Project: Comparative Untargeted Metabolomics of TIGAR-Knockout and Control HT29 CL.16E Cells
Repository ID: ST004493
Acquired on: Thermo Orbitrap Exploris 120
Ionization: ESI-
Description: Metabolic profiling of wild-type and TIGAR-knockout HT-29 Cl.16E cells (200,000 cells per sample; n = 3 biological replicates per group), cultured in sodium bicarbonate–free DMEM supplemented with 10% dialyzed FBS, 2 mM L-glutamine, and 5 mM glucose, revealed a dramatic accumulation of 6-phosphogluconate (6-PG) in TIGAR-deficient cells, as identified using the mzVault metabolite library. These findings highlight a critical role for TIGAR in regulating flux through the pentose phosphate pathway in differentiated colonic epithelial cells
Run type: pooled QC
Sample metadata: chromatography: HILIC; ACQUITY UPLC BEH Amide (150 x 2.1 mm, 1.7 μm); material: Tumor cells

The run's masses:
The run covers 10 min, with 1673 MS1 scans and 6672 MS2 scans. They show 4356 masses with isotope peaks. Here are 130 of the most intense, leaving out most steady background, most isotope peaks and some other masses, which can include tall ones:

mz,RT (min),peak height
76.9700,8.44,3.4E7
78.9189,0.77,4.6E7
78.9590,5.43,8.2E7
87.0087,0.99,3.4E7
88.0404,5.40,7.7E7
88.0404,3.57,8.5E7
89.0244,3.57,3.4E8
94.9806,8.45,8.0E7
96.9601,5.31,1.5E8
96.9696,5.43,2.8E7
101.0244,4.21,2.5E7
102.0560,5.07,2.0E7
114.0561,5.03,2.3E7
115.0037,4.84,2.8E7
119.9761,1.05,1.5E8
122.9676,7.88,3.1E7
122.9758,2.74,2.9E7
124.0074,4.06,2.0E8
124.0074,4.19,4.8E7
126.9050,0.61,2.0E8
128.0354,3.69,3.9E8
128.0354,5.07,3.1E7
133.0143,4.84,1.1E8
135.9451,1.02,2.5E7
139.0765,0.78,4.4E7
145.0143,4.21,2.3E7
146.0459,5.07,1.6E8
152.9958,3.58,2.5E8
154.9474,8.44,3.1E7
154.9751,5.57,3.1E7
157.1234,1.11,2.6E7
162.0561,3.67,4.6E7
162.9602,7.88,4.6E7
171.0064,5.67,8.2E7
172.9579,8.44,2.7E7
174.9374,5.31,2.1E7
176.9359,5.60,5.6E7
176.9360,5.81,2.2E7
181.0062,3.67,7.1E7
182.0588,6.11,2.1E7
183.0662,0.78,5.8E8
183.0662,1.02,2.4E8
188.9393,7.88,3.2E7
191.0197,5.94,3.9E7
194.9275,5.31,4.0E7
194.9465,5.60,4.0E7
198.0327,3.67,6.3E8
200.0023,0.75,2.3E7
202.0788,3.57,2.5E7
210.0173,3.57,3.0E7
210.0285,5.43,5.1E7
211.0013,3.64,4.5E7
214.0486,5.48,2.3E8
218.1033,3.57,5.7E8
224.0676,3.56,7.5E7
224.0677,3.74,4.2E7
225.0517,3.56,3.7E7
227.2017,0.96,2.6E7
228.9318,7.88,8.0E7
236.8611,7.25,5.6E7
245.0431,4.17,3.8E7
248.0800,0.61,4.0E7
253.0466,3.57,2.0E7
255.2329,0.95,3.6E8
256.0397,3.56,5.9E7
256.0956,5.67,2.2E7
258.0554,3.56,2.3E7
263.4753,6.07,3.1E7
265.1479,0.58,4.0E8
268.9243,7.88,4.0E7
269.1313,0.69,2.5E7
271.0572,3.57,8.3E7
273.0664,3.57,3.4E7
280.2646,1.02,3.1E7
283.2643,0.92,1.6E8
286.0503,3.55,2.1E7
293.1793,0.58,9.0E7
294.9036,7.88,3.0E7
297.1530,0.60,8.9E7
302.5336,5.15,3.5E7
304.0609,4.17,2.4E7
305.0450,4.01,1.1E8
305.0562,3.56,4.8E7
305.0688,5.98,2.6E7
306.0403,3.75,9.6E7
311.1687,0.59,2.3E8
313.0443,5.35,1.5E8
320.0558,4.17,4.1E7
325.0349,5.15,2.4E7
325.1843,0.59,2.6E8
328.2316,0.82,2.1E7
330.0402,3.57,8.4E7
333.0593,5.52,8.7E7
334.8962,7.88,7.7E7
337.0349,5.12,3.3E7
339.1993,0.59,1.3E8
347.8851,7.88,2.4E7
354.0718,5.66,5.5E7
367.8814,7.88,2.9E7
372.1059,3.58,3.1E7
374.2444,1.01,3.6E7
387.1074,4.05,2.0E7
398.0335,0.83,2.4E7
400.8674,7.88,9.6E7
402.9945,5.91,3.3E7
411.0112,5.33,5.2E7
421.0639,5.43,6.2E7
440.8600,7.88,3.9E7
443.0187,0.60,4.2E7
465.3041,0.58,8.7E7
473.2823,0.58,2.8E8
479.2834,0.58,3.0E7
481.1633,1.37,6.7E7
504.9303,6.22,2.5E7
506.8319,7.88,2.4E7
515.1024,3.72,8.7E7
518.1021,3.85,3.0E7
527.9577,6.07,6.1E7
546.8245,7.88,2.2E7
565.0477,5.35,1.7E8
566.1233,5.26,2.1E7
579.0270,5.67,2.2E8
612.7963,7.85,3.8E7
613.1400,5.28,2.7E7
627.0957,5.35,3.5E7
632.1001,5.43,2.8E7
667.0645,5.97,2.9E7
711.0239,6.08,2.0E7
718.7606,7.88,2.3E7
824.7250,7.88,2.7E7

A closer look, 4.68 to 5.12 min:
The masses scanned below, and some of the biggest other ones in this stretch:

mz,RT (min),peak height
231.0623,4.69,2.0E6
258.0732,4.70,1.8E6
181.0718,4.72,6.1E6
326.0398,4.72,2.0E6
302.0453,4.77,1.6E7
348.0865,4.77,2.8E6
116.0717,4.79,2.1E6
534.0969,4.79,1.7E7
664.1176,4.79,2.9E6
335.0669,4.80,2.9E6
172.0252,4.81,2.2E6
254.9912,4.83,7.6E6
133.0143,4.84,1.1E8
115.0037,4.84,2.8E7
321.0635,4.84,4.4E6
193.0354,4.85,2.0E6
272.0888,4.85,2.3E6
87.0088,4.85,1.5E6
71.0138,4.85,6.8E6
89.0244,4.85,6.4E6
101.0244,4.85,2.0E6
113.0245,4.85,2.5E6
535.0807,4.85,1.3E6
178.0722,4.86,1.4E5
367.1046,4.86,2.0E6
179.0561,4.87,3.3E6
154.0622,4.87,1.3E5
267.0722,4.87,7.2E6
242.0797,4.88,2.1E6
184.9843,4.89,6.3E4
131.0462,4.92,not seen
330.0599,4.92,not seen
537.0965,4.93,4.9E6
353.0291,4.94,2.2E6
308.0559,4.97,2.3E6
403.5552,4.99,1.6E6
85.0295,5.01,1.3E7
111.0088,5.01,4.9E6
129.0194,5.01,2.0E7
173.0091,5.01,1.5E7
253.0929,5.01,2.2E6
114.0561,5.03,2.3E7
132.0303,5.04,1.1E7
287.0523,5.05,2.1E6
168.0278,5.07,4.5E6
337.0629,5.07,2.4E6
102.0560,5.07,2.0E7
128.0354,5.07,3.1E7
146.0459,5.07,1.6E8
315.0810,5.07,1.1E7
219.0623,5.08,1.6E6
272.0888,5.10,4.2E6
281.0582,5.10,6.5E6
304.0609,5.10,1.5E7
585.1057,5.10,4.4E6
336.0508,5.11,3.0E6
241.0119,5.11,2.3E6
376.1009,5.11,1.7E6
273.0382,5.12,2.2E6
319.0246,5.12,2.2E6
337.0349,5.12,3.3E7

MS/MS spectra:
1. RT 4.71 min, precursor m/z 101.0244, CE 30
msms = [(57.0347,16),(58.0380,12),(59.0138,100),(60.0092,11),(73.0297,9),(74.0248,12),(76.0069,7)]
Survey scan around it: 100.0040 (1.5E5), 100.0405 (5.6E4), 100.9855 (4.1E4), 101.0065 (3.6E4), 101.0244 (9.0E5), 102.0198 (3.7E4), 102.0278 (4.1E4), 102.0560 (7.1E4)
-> Ion formula C4H5O3-; adduct and structure open. Possibly formed in the source. (p = 1.00).
Fragment ions: 57.0347 C3H5O- (CO2 lost); 59.0138 C2H3O2- (C2H2O lost); 73.0297 C3H5O2- (CO lost)

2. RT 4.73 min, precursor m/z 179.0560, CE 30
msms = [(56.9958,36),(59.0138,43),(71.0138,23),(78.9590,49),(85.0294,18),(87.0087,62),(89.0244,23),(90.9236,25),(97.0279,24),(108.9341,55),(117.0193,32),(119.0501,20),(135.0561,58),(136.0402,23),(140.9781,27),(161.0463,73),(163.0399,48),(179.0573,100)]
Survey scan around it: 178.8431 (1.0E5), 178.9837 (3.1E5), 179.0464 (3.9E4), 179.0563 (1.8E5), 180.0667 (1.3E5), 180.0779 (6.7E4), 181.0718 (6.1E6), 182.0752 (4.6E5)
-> Ion formula C6H11O6-; adduct and structure open. The spectrum may be mixed.

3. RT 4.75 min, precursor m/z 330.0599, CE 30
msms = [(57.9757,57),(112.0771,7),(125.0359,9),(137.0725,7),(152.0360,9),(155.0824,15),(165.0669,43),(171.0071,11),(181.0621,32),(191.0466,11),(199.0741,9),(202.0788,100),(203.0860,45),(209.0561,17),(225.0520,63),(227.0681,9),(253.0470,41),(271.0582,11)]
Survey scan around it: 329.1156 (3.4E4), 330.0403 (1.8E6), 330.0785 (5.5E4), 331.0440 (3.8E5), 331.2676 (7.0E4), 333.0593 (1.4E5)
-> Low-mass fragments fit 155.0824 C7H11N2O2-, 137.0725 C7H9N2O-, 125.0359 C5H5N2O2-, 112.0771 C6H10NO-.

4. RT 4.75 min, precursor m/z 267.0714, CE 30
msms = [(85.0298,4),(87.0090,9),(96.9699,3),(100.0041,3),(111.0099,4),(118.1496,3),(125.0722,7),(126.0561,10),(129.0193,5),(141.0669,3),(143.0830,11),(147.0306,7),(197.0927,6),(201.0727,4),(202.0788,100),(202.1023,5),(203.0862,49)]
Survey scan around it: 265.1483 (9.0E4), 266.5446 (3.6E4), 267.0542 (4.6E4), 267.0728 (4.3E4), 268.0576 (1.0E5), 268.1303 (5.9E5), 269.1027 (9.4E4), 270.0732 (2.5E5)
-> Ion formula C9H15O9-; adduct and structure open. A better scan would help confirm this. Some main peaks are unassigned, so the spectrum may be mixed. The spectrum may be mixed.

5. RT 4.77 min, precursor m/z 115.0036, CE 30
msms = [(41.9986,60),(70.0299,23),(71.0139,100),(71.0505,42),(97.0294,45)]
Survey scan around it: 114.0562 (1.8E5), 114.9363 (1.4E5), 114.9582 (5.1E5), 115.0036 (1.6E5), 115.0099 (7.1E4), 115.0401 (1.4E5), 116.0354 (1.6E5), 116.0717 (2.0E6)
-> Ion formula C4H3O4-; adduct and structure open. The spectrum may be mixed.

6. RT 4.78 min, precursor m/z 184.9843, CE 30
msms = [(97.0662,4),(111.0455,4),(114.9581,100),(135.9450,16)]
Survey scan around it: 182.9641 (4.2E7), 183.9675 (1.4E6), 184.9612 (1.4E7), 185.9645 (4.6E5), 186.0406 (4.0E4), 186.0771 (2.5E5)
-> Likely inorganic or metal-containing ion. (p = 0.80)

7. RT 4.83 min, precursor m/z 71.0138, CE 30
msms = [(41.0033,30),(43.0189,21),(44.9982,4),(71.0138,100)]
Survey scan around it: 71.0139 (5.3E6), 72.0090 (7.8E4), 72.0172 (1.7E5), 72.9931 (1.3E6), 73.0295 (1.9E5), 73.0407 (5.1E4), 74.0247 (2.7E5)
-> Likely formula C3H4O2 ([M-H]-, ion C3H3O2-). (p = 0.95).
Candidates for C3H4O2 [M-H]-, with the chance of each: Acrylic acid, C=CC(=O)O, p=0.36; not listed, p=0.64
Fragment ions: 41.0033 C2HO- (CH2O lost); 43.0189 C2H3O- (CO lost); 44.9982 CHO2- (C2H2 lost); 71.0138 C3H3O2- precursor

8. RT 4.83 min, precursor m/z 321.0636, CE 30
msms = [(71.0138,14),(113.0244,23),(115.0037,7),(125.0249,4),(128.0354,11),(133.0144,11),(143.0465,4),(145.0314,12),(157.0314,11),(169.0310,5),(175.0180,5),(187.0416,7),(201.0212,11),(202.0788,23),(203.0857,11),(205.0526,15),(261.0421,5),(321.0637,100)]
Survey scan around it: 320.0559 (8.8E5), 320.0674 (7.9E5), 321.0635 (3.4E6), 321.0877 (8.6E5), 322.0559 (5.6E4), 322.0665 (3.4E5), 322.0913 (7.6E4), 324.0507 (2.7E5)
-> Precursor loses C2H4O2 to 261.0421, C6H8O6 to 145.0314. Low-mass fragments fit 143.0465 C5H7N2O3-, 128.0354 C5H6NO3-, 115.0037 C4H3O4-, 113.0244 C5H5O3-, 71.0138 C3H3O2-. Often a marker: 113.0244 (hexuronic acid or hexose fragment); isomers are possible.

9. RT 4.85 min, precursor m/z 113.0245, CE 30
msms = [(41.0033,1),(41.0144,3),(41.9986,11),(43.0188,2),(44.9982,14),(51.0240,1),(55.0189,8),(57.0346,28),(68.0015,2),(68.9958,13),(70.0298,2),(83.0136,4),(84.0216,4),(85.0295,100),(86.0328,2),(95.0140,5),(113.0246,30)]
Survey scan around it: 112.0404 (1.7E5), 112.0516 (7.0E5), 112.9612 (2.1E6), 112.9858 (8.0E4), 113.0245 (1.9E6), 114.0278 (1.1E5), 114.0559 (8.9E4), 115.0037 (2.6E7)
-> Ion formula C5H5O3-; adduct and structure open. Possibly formed in the source. (p = 1.00).
Fragment ions: 44.9982 CHO2- (C4H4O lost); 55.0189 C3H3O- (C2H2O2 lost); 57.0346 C3H5O- (C2O2 lost); 83.0136 C4H3O2- (CH2O lost); 85.0295 C4H5O2- (CO lost); 95.0140 C5H3O2- (H2O lost); 113.0246 C5H5O3- precursor

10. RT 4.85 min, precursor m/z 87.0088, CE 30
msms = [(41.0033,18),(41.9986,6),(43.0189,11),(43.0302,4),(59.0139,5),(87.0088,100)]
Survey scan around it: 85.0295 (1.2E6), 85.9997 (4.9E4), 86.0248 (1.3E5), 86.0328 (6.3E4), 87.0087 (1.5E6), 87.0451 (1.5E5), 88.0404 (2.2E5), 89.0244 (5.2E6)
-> Ion formula C3H3O3-; adduct and structure open. (p = 1.00).
Fragment ions: 41.0033 C2HO- (CH2O2 lost); 43.0189 C2H3O- (CO2 lost); 59.0139 C2H3O2- (CO lost); 87.0088 C3H3O3- precursor

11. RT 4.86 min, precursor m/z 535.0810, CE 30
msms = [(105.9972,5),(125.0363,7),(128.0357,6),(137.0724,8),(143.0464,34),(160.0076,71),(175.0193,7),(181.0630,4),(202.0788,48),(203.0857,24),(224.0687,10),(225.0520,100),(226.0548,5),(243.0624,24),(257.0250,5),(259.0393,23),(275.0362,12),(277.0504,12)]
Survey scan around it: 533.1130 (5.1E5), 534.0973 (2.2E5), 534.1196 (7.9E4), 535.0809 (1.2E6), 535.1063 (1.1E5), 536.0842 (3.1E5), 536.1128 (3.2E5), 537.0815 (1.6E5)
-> Low-mass fragments fit 143.0464 C5H7N2O3-, 137.0724 C7H9N2O-, 128.0357 C5H6NO3-.

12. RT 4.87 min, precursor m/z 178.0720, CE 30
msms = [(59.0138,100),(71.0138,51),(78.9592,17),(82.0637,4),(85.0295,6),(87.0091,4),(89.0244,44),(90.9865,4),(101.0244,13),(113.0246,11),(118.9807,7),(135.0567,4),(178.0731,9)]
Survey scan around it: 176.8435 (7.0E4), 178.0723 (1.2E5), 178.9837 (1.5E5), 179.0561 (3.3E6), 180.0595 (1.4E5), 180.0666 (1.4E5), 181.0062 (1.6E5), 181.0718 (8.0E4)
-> Likely formula C6H13NO5 ([M-H]-, ion C6H12NO5-). (p = 0.97). Likely class: Organooxygen compounds.
Candidates for C6H13NO5 [M-H]-, with the chance of each: 2-amino-6-(hydroxymethyl)oxane-3,4,5-triol, NC1OC(CO)C(O)C(O)C1O, p=0.18; 2-amino-2,5-bis(hydroxymethyl)oxolane-3,4-diol, NC1(CO)OC(CO)C(O)C1O, p=0.12; Glucosamine, NC1C(O)OC(CO)C(O)C1O, p=0.10; 3-amino-3-deoxy-glucopyranose, NC1C(O)C(O)OC(CO)C1O, p=0.05; not listed, p=0.55
Fragment ions: 59.0138 C2H3O2-; 71.0138 C3H3O2-; 85.0295 C4H5O2- (C2H7NO3 lost); 87.0091 C3H3O3- (C3H9NO2 lost); 89.0244 C3H5O3- (C3H7NO2 lost); 101.0244 C4H5O3- (C2H7NO2 lost); 113.0246 C5H5O3-; 178.0731 C6H12NO5- precursor

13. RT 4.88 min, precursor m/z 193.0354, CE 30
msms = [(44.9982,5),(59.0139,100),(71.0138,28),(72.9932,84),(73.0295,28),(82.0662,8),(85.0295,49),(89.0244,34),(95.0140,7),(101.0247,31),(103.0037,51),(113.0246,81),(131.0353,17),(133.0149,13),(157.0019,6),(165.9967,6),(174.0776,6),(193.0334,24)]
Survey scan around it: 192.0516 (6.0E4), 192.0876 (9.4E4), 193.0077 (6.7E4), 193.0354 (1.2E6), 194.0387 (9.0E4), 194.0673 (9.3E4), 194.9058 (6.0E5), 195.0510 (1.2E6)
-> Ion formula C6H9O7-; adduct and structure open. (p = 1.00).
Fragment ions: 44.9982 CHO2-; 59.0139 C2H3O2-; 71.0138 C3H3O2-; 72.9932 C2HO3-; 73.0295 C3H5O2-; 85.0295 C4H5O2-; 89.0244 C3H5O3-; 95.0140 C5H3O2-; 101.0247 C4H5O3- (C2H4O4 lost); 103.0037 C3H3O4- (C3H6O3 lost); 113.0246 C5H5O3- (CH4O4 lost); 131.0353 C5H7O4- (CH2O3 lost); 133.0149 C4H5O5- (C2H4O2 lost); 193.0334 C6H9O7- precursor

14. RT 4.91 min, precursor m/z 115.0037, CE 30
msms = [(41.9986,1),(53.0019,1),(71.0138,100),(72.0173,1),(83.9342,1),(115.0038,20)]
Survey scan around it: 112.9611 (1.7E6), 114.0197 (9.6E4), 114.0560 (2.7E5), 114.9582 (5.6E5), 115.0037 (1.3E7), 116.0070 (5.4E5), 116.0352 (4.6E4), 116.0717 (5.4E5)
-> Ion formula C4H3O4-; adduct and structure open. (p = 1.00).
Fragment ions: 71.0138 C3H3O2- (CO2 lost); 115.0038 C4H3O4- precursor

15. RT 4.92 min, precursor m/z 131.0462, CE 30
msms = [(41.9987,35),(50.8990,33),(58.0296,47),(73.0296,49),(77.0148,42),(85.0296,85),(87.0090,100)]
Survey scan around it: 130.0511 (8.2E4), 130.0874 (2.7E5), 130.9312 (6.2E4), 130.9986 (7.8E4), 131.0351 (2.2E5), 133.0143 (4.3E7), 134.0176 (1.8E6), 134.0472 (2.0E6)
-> Likely formula C4H8N2O3 ([M-H]-, ion C4H7N2O3-). (p = 0.79).
Fragment ions: 41.9987 CNO- (C3H7NO2 lost); 58.0296 C2H4NO- (C2H3NO2 lost); 73.0296 C3H5O2- (CH2N2O lost); 77.0148 C4HN2- (3 H2O lost); 87.0090 C3H3O3- (CH4N2 lost)

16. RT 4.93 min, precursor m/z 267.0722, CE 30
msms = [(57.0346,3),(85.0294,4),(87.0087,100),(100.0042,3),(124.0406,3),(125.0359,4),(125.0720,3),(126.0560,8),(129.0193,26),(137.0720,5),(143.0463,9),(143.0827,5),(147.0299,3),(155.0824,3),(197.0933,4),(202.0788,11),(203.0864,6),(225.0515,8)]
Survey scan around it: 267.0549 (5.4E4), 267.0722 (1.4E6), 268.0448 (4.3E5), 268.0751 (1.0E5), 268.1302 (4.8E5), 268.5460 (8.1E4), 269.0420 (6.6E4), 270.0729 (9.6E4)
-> Likely formula C9H16O9 ([M-H]-, ion C9H15O9-). (p = 0.93).
Candidates for C9H16O9 [M-H]-, with the chance of each: deamino-beta-neuraminic acid, O=C(O)C1(O)CC(O)C(O)C(C(O)C(O)CO)O1, p=0.40; siaX, O=C(O)C(=O)CC(O)C(O)C(O)C(O)C(O)CO, p=0.38; not listed, p=0.22
Fragment ions: 85.0294 C4H5O2-; 87.0087 C3H3O3-; 129.0193 C5H5O4-

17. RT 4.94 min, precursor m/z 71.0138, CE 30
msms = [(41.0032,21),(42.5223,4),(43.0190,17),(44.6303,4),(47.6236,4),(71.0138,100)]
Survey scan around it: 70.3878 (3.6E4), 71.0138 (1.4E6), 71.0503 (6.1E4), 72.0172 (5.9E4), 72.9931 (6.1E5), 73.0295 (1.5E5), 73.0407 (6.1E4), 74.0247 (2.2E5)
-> Elutes with scan 14, which has this ion among its fragments, so it may be a piece broken off in the ion source. From this scan alone: Likely formula C3H4O2 ([M-H]-, ion C3H3O2-). (p = 0.95).
Candidates for C3H4O2 [M-H]-, with the chance of each: Acrylic acid, C=CC(=O)O, p=0.36; not listed, p=0.64
Fragment ions: 41.0032 C2HO- (CH2O lost); 43.0190 C2H3O- (CO lost); 71.0138 C3H3O2- precursor

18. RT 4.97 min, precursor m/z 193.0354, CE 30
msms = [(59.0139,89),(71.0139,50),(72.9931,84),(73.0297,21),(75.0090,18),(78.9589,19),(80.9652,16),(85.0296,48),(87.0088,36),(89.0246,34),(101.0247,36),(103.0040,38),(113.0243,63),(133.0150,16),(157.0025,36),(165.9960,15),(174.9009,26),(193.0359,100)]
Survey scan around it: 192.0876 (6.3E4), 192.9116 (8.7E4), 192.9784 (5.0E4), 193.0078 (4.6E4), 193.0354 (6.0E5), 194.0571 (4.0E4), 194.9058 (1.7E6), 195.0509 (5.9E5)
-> Ion formula C6H9O7-; adduct and structure open. (p = 1.00).
Fragment ions: 59.0139 C2H3O2-; 71.0139 C3H3O2-; 72.9931 C2HO3-; 73.0297 C3H5O2-; 75.0090 C2H3O3-; 85.0296 C4H5O2-; 87.0088 C3H3O3-; 89.0246 C3H5O3-; 101.0247 C4H5O3- (C2H4O4 lost); 103.0040 C3H3O4- (C3H6O3 lost); 113.0243 C5H5O3- (CH4O4 lost); 133.0150 C4H5O5- (C2H4O2 lost); 193.0359 C6H9O7- precursor

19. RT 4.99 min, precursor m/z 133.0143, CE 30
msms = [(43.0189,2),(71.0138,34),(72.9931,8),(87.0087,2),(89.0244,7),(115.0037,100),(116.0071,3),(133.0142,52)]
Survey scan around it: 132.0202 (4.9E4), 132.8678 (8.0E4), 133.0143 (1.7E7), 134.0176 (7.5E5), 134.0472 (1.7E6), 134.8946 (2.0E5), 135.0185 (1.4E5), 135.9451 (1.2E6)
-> [M-H]-, C4H6O5, C(=O)(O)C(O)CC(=O)O, Malic acid [level 2].
Fragment ions: 43.0189 C2H3O- (C2H2O4 lost); 71.0138 C3H3O2- (CH2O3 lost); 72.9931 C2HO3- (C2H4O2 lost); 87.0087 C3H3O3- (CH2O2 lost); 89.0244 C3H5O3- (CO2 lost); 115.0037 C4H3O4- (H2O lost); 133.0142 C4H5O5- precursor

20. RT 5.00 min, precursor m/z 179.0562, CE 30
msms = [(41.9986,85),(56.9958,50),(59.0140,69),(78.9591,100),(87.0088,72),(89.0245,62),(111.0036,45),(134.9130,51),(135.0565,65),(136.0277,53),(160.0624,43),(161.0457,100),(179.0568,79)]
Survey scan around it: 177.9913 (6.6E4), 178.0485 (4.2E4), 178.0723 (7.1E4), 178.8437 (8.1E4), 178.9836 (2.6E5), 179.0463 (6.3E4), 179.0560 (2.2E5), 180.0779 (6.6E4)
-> Ion formula C6H11O6-; adduct and structure open. The spectrum may be mixed.

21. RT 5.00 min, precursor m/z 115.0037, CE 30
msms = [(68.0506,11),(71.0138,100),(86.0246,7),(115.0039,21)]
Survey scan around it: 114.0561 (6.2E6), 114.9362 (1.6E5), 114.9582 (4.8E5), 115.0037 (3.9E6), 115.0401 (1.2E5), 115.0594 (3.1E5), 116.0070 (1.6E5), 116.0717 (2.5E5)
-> Appears at about the same time as scan 19, and together they fit one molecule, C4H6O5, as [M-H]- there and [M-H-H2O]- here. So this ion is probably C4H3O4-.
Fragment ions: 71.0138 C3H3O2- (CO2 lost); 115.0039 C4H3O4- precursor

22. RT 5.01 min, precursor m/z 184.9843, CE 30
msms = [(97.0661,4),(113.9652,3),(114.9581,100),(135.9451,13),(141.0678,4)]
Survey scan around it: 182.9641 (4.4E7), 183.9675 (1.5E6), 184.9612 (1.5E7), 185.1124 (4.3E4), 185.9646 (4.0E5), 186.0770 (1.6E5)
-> Likely inorganic or metal-containing ion. (p = 0.80) The spectrum may be mixed.

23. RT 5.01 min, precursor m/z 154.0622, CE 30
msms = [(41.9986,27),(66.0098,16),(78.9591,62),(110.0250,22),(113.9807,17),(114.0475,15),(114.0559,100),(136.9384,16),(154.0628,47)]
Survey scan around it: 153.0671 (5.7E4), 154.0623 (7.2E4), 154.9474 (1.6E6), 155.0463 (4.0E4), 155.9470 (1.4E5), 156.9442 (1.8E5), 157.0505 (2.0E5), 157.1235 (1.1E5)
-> Ion formula C6H8N3O2-; adduct and structure open. (p = 0.99).
Fragment ions: 41.9986 CNO-; 110.0250 C5H4NO2- (CH4N2 lost); 114.0559 C5H8NO2- (CN2 lost); 154.0628 C6H8N3O2- precursor

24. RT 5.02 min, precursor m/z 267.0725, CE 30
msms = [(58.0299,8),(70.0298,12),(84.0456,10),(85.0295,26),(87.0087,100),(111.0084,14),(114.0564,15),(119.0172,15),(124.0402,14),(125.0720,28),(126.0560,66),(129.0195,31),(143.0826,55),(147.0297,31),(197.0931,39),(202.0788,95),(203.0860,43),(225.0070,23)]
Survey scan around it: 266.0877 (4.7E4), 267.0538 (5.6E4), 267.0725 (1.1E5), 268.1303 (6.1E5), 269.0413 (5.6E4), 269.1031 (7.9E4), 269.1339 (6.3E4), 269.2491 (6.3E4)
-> Ion formula C9H15O9-; adduct and structure open. A better scan would help confirm this. Some main peaks are unassigned, so the spectrum may be mixed.

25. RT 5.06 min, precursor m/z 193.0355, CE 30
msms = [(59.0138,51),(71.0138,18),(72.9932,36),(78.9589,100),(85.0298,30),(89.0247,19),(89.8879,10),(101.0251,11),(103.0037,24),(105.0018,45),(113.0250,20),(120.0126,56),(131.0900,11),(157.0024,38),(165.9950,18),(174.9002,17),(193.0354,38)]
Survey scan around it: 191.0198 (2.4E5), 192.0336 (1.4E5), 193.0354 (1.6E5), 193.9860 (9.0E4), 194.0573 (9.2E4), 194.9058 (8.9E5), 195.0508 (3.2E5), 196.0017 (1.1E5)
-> Elutes with scan 19, and together they fit one molecule, C4H6O5, as [M-H]- there and [M+CH3COO]- here. The ion is then C6H9O7-.

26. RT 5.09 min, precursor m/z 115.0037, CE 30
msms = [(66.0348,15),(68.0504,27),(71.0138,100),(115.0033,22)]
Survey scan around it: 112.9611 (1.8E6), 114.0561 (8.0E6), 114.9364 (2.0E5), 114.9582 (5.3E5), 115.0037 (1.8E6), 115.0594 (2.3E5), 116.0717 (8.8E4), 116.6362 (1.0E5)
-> Appears at about the same time as scan 19, and the two masses fit one molecule, C4H6O5, as [M-H]- there and [M-H-H2O]- here. The ion is then C4H3O4-.
Fragment ions: 71.0138 C3H3O2- (CO2 lost); 115.0033 C4H3O4- precursor

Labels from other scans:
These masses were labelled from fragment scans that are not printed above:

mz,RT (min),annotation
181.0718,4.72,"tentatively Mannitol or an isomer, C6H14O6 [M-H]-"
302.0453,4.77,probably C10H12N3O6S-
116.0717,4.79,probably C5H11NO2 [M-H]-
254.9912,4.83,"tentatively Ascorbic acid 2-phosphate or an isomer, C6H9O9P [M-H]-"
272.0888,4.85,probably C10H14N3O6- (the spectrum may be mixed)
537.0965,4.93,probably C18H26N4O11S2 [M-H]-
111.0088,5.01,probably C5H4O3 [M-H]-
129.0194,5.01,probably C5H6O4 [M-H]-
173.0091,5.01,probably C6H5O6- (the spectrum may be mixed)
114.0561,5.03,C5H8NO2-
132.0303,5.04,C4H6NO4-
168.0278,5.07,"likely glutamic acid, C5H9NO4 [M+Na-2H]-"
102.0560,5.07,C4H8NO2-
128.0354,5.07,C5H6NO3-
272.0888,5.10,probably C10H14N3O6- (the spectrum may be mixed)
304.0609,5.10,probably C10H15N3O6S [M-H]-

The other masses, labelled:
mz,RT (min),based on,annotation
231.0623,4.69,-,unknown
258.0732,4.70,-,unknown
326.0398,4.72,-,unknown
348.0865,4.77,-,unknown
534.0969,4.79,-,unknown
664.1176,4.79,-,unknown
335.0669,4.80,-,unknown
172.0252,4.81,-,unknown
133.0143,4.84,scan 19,"putatively Malic acid, C4H6O5 [M-H]-"
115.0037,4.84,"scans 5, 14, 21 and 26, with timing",probably [M-H-H2O]- of the molecule that gives 133.0143 (putatively Malic acid)
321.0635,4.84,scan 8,unknown
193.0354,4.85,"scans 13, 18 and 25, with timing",probably [M+CH3COO]- of the molecule that gives 133.0143 (putatively Malic acid)
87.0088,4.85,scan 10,C3H3O3-
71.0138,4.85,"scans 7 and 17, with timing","C3H3O2-, probably an in-source fragment of the molecule that gives 133.0143 (putatively Malic acid)"
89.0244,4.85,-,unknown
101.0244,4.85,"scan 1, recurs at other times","C4H5O3- (perhaps background, or a peak's tail)"
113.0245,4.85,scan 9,C5H5O3-
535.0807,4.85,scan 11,unknown
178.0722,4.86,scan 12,probably C6H13NO5 [M-H]-
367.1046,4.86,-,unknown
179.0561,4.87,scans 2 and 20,probably C6H11O6- (the spectrum may be mixed)
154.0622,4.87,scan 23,C6H8N3O2-
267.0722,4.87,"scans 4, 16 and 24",probably C9H16O9 [M-H]-
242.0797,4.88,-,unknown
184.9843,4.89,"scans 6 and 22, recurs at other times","probably an inorganic or metal-containing ion (perhaps background, or a peak's tail)"
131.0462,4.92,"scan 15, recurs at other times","probably C4H8N2O3 [M-H]- (not in the survey scan, so doubtful) (perhaps background, or a peak's tail)"
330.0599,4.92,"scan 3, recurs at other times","unknown (perhaps background, or a peak's tail)"
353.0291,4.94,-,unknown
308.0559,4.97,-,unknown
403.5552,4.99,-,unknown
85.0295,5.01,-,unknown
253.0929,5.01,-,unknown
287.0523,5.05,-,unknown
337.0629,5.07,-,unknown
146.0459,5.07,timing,probably [M-H]- of the molecule that gives 168.0278 (likely glutamic acid)
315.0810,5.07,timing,probably [2M+Na-2H]- of the molecule that gives 168.0278 (likely glutamic acid)
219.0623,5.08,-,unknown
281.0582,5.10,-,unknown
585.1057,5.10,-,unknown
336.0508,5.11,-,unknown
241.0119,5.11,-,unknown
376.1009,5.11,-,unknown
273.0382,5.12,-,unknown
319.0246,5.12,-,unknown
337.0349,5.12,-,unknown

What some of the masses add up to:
- At 4.84 min, 4 masses probably come from one molecule, putatively Malic acid (C4H6O5): 133.0143 [M-H]-, 193.0354 [M+CH3COO]-, 115.0037 [M-H-H2O]- and 71.0138 fragment.
- At 5.07 min, 3 masses probably come from one molecule, likely glutamic acid (C5H9NO4): 168.0278 [M+Na-2H]-, 146.0459 [M-H]- and 315.0810 [2M+Na-2H]-.